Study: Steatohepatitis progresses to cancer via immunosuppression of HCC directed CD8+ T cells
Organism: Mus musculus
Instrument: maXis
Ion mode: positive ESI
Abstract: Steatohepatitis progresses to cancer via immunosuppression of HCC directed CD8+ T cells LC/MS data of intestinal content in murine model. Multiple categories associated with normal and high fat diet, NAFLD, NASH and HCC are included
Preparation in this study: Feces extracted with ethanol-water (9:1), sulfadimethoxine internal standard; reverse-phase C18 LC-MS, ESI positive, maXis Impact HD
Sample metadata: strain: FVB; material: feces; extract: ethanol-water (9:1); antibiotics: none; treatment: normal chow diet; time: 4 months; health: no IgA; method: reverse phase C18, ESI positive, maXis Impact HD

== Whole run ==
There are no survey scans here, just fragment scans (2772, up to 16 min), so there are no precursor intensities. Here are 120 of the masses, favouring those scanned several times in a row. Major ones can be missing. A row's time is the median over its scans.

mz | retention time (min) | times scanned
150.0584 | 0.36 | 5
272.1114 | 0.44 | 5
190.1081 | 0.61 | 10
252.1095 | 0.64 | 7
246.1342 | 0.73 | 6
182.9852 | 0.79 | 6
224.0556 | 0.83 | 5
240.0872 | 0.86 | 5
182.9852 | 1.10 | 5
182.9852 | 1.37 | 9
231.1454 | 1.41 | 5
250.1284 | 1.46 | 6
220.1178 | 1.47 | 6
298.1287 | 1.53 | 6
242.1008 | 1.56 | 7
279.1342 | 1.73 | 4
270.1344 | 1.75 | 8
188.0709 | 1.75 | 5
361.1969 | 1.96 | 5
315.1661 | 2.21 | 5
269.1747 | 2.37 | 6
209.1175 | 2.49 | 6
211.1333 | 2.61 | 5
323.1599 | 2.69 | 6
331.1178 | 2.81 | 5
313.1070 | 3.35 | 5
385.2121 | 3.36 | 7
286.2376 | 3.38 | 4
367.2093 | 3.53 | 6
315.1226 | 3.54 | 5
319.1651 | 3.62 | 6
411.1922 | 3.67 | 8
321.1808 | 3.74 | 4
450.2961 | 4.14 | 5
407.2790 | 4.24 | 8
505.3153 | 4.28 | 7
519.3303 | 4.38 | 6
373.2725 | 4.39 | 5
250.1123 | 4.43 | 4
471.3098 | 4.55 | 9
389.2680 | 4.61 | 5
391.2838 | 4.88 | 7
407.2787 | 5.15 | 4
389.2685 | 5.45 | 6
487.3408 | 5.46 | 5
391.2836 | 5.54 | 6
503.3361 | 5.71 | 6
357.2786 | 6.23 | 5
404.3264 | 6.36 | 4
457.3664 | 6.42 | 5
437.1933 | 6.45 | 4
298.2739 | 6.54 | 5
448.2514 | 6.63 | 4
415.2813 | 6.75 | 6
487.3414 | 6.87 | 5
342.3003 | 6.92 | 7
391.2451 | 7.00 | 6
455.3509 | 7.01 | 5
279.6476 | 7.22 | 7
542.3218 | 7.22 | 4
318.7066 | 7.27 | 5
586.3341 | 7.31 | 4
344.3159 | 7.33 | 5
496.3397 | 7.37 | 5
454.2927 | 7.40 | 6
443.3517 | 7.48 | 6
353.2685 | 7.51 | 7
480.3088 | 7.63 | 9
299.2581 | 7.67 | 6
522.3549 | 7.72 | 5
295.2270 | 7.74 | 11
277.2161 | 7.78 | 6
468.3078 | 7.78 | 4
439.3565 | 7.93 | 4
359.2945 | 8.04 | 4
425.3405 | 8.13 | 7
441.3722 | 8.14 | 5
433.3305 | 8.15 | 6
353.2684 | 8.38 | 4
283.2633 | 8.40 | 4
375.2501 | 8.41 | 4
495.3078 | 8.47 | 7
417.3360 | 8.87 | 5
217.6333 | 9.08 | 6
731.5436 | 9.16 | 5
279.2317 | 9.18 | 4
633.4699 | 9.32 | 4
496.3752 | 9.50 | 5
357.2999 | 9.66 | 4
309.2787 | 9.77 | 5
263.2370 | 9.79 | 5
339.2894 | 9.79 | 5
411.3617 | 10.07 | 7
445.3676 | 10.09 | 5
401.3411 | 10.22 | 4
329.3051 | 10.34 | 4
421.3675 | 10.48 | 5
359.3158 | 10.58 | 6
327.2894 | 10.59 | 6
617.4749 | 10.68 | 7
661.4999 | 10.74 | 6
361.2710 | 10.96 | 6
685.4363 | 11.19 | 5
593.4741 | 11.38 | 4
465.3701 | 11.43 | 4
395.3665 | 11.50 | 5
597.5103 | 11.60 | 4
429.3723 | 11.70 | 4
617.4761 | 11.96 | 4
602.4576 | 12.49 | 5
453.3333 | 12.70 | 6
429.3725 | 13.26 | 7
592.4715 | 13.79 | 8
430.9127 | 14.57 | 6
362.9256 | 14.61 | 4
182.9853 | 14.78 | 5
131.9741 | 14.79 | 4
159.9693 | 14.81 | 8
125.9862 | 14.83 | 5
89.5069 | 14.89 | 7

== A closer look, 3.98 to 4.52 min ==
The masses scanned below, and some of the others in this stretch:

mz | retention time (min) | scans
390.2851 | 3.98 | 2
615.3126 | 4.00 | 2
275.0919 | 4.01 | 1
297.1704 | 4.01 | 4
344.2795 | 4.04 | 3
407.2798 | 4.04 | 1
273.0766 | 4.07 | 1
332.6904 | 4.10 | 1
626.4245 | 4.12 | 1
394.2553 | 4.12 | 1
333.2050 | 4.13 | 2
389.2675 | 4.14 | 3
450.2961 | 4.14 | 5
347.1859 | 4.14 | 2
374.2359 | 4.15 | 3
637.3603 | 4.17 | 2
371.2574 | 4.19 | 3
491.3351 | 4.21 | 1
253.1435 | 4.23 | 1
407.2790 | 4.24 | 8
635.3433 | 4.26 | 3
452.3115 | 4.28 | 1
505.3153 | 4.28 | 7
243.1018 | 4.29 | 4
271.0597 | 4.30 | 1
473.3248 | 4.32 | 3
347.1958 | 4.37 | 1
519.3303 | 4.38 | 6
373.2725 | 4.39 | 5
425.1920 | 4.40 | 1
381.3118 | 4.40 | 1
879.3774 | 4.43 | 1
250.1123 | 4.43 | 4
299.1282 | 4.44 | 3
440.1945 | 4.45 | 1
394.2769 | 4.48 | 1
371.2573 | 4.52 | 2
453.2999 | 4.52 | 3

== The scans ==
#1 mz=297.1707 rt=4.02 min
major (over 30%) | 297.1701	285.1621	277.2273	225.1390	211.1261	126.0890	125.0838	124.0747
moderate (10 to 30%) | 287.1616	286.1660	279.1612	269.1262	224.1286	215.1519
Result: Candidate ion formulas, none certain: C17H21N4O+ 0.28. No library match.

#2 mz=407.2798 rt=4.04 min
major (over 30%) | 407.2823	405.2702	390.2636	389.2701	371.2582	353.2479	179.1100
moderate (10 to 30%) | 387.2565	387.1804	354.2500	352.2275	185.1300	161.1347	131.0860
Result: Precursor loses H2O to 389.2701, 2 H2O to 371.2582, 3 H2O to 353.2479. Small ions: 131.0860 C10H11+. Formula: undetermined. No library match.

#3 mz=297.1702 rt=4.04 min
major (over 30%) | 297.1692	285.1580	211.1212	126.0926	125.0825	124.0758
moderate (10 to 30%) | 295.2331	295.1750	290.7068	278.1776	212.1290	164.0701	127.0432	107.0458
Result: Small ions: 124.0758 C7H10NO+. Formula: undetermined. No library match.

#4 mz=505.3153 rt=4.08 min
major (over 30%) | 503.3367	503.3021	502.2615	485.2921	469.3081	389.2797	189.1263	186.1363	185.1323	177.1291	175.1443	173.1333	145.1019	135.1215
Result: Ion formula probably C29H45O7+.

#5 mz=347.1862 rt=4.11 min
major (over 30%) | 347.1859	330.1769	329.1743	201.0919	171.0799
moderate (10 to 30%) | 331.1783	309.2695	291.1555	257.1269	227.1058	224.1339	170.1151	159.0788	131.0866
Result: Ion formula probably C20H27O5+.

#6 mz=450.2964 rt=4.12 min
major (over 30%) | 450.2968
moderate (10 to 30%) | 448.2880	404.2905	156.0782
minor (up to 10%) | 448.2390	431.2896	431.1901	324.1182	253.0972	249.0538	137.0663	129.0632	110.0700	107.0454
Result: Precursor loses CH2O2 to 404.2905. Formula: undetermined. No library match.

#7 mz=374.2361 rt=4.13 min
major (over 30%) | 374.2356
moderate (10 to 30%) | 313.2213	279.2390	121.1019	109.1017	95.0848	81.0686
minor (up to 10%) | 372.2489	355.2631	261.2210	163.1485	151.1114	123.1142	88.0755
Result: Small ions: 163.1485 C12H19+, 109.1017 C8H13+, 95.0848 C7H11+, 88.0755 C4H10NO+. Formula: undetermined. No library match.

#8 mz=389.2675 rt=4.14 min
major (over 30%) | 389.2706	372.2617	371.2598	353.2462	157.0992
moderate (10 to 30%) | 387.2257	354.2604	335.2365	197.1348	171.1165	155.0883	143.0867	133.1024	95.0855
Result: The ion is C24H37O4+.

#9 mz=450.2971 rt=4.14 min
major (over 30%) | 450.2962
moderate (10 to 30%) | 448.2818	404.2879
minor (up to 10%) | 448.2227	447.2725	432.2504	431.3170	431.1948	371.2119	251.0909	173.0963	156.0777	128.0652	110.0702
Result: Small ions: 110.0702 C5H8N3+. Candidate ion formulas, none certain: C24H40N3O5+ 0.18. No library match.

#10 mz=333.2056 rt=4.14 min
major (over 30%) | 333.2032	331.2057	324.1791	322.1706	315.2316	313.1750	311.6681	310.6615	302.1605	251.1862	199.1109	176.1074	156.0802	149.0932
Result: The ion is C20H29O4+. A better scan would help confirm this. Much of the strong signal is not assigned to this ion.

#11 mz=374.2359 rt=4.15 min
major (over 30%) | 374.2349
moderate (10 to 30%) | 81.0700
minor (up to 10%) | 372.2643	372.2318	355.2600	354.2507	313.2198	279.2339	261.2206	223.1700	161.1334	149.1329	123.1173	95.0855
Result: Ion formula probably C19H36NO4S+.

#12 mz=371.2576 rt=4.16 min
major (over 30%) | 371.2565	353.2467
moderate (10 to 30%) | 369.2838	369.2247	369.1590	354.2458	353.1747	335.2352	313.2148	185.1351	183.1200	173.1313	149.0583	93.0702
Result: The ion is C24H35O3+.

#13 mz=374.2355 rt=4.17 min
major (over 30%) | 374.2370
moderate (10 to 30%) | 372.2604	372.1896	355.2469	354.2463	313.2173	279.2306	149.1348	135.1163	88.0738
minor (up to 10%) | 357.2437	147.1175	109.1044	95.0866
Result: Small ions: 147.1175 C11H15+, 135.1163 C10H15+. Formula: undetermined. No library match.

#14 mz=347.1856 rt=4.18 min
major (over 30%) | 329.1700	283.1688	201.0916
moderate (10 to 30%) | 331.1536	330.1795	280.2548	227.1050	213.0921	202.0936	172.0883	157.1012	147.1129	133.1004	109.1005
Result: Precursor loses CH2O2 + H2O to 283.1688. Small ions: 157.1012 C12H13+, 133.1004 C10H13+, 109.1005 C8H13+. Formula: undetermined. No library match.

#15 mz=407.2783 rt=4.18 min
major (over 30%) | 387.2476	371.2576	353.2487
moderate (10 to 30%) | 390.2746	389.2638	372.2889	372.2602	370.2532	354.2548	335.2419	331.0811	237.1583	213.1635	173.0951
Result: The ion is C24H39O5+.

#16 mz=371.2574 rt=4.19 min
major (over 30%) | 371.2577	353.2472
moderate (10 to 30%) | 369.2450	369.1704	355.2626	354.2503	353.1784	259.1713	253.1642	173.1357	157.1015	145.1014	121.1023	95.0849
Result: The ion is C24H35O3+.

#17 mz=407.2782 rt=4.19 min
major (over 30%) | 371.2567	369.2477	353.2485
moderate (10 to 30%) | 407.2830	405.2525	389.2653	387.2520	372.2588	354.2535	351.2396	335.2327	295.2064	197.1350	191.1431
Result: Likely formula C24H38O5 ([M+H]+, ion C24H39O5+).

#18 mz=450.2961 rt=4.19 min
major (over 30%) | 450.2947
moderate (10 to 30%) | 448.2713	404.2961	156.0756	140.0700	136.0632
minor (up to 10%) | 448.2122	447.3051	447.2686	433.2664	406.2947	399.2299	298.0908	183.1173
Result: Small ions: 156.0756 C6H10N3O2+. Formula: undetermined. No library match.

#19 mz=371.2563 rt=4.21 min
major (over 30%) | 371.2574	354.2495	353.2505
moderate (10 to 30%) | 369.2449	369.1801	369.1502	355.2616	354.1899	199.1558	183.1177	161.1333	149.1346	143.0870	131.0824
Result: Comes out with scan 17, and together they fit one molecule, C24H38O5, as [M+H]+ there and [M+H-2H2O]+ here. That would make the ion C24H35O3+.

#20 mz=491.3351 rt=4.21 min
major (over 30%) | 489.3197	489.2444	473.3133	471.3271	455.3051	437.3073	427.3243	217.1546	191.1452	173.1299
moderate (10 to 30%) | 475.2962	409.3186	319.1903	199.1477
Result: Ion formula probably C29H47O6+. A better scan would help confirm this. Much of the strong signal is not assigned to this ion.

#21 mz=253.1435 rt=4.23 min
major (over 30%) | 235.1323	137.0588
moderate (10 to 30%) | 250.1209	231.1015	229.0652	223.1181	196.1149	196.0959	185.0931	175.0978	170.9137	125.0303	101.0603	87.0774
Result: Likely formula C14H20O4 ([M+H]+, ion C14H21O4+).

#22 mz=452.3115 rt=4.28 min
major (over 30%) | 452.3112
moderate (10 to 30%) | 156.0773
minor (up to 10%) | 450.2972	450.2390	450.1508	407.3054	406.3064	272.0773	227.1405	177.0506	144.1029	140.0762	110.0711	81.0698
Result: Likely formula C24H41N3O5 ([M+H]+, ion C24H42N3O5+). Estimated probability 0.74.
Candidates for C24H41N3O5 [M+H]+, with the chance of each:
  0.11 O=C(O)CCCCCCCCCCCCCCCCC(=O)NC(Cc1cnc[nH]1)C(=O)O (in silico)
  0.89 other
Assigned peaks:
  m/z 81.0698 C6H9+
  m/z 110.0711 C5H8N3+
  m/z 156.0773 C6H10N3O2+
  m/z 177.0506 C5H9N2O5+
  m/z 227.1405 C14H17N3+•
  m/z 406.3064 C23H40N3O3+
  m/z 452.3112 C24H42N3O5+ (precursor)

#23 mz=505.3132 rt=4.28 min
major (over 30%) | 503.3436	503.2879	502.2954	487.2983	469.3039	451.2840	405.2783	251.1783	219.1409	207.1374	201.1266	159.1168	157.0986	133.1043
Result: Ion formula probably C29H45O7+. A better scan would help confirm this.

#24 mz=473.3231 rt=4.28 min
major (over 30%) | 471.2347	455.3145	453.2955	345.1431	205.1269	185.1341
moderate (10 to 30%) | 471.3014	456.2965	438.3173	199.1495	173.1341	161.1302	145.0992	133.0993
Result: Precursor loses NH3 to 456.2965. Formula: undetermined. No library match.

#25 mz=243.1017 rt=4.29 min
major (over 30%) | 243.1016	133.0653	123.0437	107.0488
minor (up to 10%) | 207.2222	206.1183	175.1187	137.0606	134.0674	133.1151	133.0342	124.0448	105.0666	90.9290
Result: Likely formula C15H14O3 ([M+H]+, ion C15H15O3+). A better scan would help confirm this. Estimated probability 0.83.
Candidates for C15H14O3 [M+H]+, with the chance of each:
  0.18 Equol, Oc1ccc(C2COc3cc(O)ccc3C2)cc1
  0.07 4-(3,4-dihydro-2H-chromen-3-yl)benzene-1,3-diol, Oc1ccc(C2COc3ccccc3C2)c(O)c1
  0.03 2-(3-hydroxyphenyl)-3,4-dihydro-2H-chromen-7-ol, Oc1cccc(C2CCc3ccc(O)cc3O2)c1
  0.72 other
Assigned peaks:
  m/z 107.0488 C7H7O+
  m/z 123.0437 C7H7O2+
  m/z 133.0653 C9H9O+
  m/z 243.1016 C15H15O3+ (precursor)

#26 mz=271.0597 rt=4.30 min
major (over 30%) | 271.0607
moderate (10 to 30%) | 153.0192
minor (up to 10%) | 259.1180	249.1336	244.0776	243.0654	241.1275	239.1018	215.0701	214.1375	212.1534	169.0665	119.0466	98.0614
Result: Ion formula probably C15H11O5+.

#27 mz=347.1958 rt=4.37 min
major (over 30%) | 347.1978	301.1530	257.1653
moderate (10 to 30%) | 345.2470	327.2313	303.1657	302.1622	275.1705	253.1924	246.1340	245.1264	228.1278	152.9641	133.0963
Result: Ion formula probably C19H27N2O4+.

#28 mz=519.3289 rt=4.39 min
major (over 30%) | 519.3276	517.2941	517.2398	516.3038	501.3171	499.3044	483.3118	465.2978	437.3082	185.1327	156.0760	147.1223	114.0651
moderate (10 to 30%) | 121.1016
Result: Ion formula probably C30H47O7+. A better scan would help confirm this. Much of the strong signal is not assigned to this ion.

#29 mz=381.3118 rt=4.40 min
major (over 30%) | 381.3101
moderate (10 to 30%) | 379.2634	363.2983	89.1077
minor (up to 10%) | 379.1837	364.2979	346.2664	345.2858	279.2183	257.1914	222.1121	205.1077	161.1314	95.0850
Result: Ion formula probably C22H41N2O3+.

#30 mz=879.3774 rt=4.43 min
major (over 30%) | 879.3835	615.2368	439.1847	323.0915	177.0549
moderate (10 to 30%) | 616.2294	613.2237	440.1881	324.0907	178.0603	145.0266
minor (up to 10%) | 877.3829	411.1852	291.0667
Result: Ion formula probably C48H55N4O12+. Estimated probability 0.74.
Assigned peaks:
  m/z 177.0549 C10H9O3+
  m/z 439.1847 C24H27N2O6+
  m/z 615.2368 C39H35O7+
  m/z 879.3835 C48H55N4O12+ (precursor)

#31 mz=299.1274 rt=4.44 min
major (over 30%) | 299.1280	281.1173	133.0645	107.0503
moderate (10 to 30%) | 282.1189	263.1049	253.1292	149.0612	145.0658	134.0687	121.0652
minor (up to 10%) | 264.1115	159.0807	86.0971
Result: Tentatively Enterolactone, O=C1OCC(Cc2cccc(O)c2)C1Cc1cccc(O)c1 (C18H18O4, [M+H]+). A better scan would help confirm this. Estimated probability 0.53.
Candidates for C18H18O4 [M+H]+, with the chance of each:
  0.53 Enterolactone, O=C1OCC(Cc2cccc(O)c2)C1Cc1cccc(O)c1
  0.04 3,4-bis[(4-hydroxyphenyl)methyl]oxolan-2-one, O=C1OCC(Cc2ccc(O)cc2)C1Cc1ccc(O)cc1
  0.43 other
Assigned peaks:
  m/z 121.0652 C8H9O+
  m/z 133.0645 C9H9O+
  m/z 159.0807 C11H11O+
  m/z 263.1049 C18H15O2+
  m/z 281.1173 C18H17O3+
  m/z 299.1280 C18H19O4+ (precursor)

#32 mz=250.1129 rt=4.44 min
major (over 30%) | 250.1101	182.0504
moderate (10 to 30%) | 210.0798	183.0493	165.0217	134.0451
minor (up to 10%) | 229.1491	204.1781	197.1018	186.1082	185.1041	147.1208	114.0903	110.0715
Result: Ion formula probably C11H16N5S+. A better scan would help confirm this.

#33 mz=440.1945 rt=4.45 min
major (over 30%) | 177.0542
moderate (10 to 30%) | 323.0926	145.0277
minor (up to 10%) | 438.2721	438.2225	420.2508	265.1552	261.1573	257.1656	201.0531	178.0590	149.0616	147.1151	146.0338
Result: Candidate ion formulas, none certain: C16H37NNaO7P2+ 0.72. Top candidate: [M+Na]+ of C16H37NO7P2. Assuming C16H37NNaO7P2+: assigned ions: 265.1552 C12H26O4P+, 261.1573 C11H27NaO3P+, 177.0542 C10H9O3+, 145.0277 C9H5O2+. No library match.

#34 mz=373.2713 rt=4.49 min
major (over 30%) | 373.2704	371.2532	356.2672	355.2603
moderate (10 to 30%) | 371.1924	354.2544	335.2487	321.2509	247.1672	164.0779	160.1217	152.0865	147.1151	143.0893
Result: Ion formula probably C22H38NaO3+. Estimated probability 0.60.
Assigned peaks:
  m/z 247.1672 C14H24NaO2+
  m/z 355.2603 C22H36NaO2+
  m/z 356.2672 C22H37NaO2+•
  m/z 373.2704 C22H38NaO3+ (precursor)

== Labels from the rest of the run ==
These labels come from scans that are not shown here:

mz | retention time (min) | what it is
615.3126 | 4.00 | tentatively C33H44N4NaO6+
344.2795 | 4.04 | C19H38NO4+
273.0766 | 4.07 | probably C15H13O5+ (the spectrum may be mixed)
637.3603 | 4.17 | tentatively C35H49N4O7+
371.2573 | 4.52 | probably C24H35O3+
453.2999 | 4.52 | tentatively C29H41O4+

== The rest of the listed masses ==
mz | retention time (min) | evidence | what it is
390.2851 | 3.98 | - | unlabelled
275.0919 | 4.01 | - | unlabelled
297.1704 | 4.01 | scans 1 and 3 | unlabelled
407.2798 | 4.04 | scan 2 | unlabelled
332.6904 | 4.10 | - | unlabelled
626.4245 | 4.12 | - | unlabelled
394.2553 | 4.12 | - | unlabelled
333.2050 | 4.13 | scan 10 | probably C20H29O4+ (the spectrum may be mixed)
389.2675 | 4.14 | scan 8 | probably C24H37O4+
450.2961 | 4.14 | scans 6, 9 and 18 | unlabelled
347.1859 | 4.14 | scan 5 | tentatively C20H27O5+
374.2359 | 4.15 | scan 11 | tentatively C19H36NO4S+
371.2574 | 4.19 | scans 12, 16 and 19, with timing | probably [M+H-2H2O]+ of the molecule that gives 407.2790 (C24H38O5)
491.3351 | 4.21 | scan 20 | tentatively C29H47O6+ (the spectrum may be mixed)
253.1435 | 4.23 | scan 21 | probably C14H20O4 [M+H]+
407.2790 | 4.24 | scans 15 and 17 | probably C24H38O5 [M+H]+
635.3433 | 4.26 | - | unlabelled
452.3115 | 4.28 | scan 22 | probably C24H41N3O5 [M+H]+
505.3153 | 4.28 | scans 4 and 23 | tentatively C29H45O7+
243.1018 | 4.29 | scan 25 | probably C15H14O3 [M+H]+
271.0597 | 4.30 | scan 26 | tentatively C15H11O5+
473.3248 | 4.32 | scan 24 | unlabelled
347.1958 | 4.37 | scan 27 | tentatively C19H27N2O4+
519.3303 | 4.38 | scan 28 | tentatively C30H47O7+ (the spectrum may be mixed)
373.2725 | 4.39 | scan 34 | tentatively C22H38NaO3+
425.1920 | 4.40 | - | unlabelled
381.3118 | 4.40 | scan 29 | tentatively C22H41N2O3+
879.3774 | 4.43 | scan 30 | tentatively C48H55N4O12+
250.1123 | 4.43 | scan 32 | tentatively C11H16N5S+
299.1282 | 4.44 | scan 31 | tentatively Enterolactone, C18H18O4 [M+H]+
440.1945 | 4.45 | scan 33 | unlabelled
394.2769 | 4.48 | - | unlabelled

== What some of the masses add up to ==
- At 4.24 min, 2 masses probably come from one molecule, C24H38O5: 407.2790 [M+H]+ and 371.2574 [M+H-2H2O]+.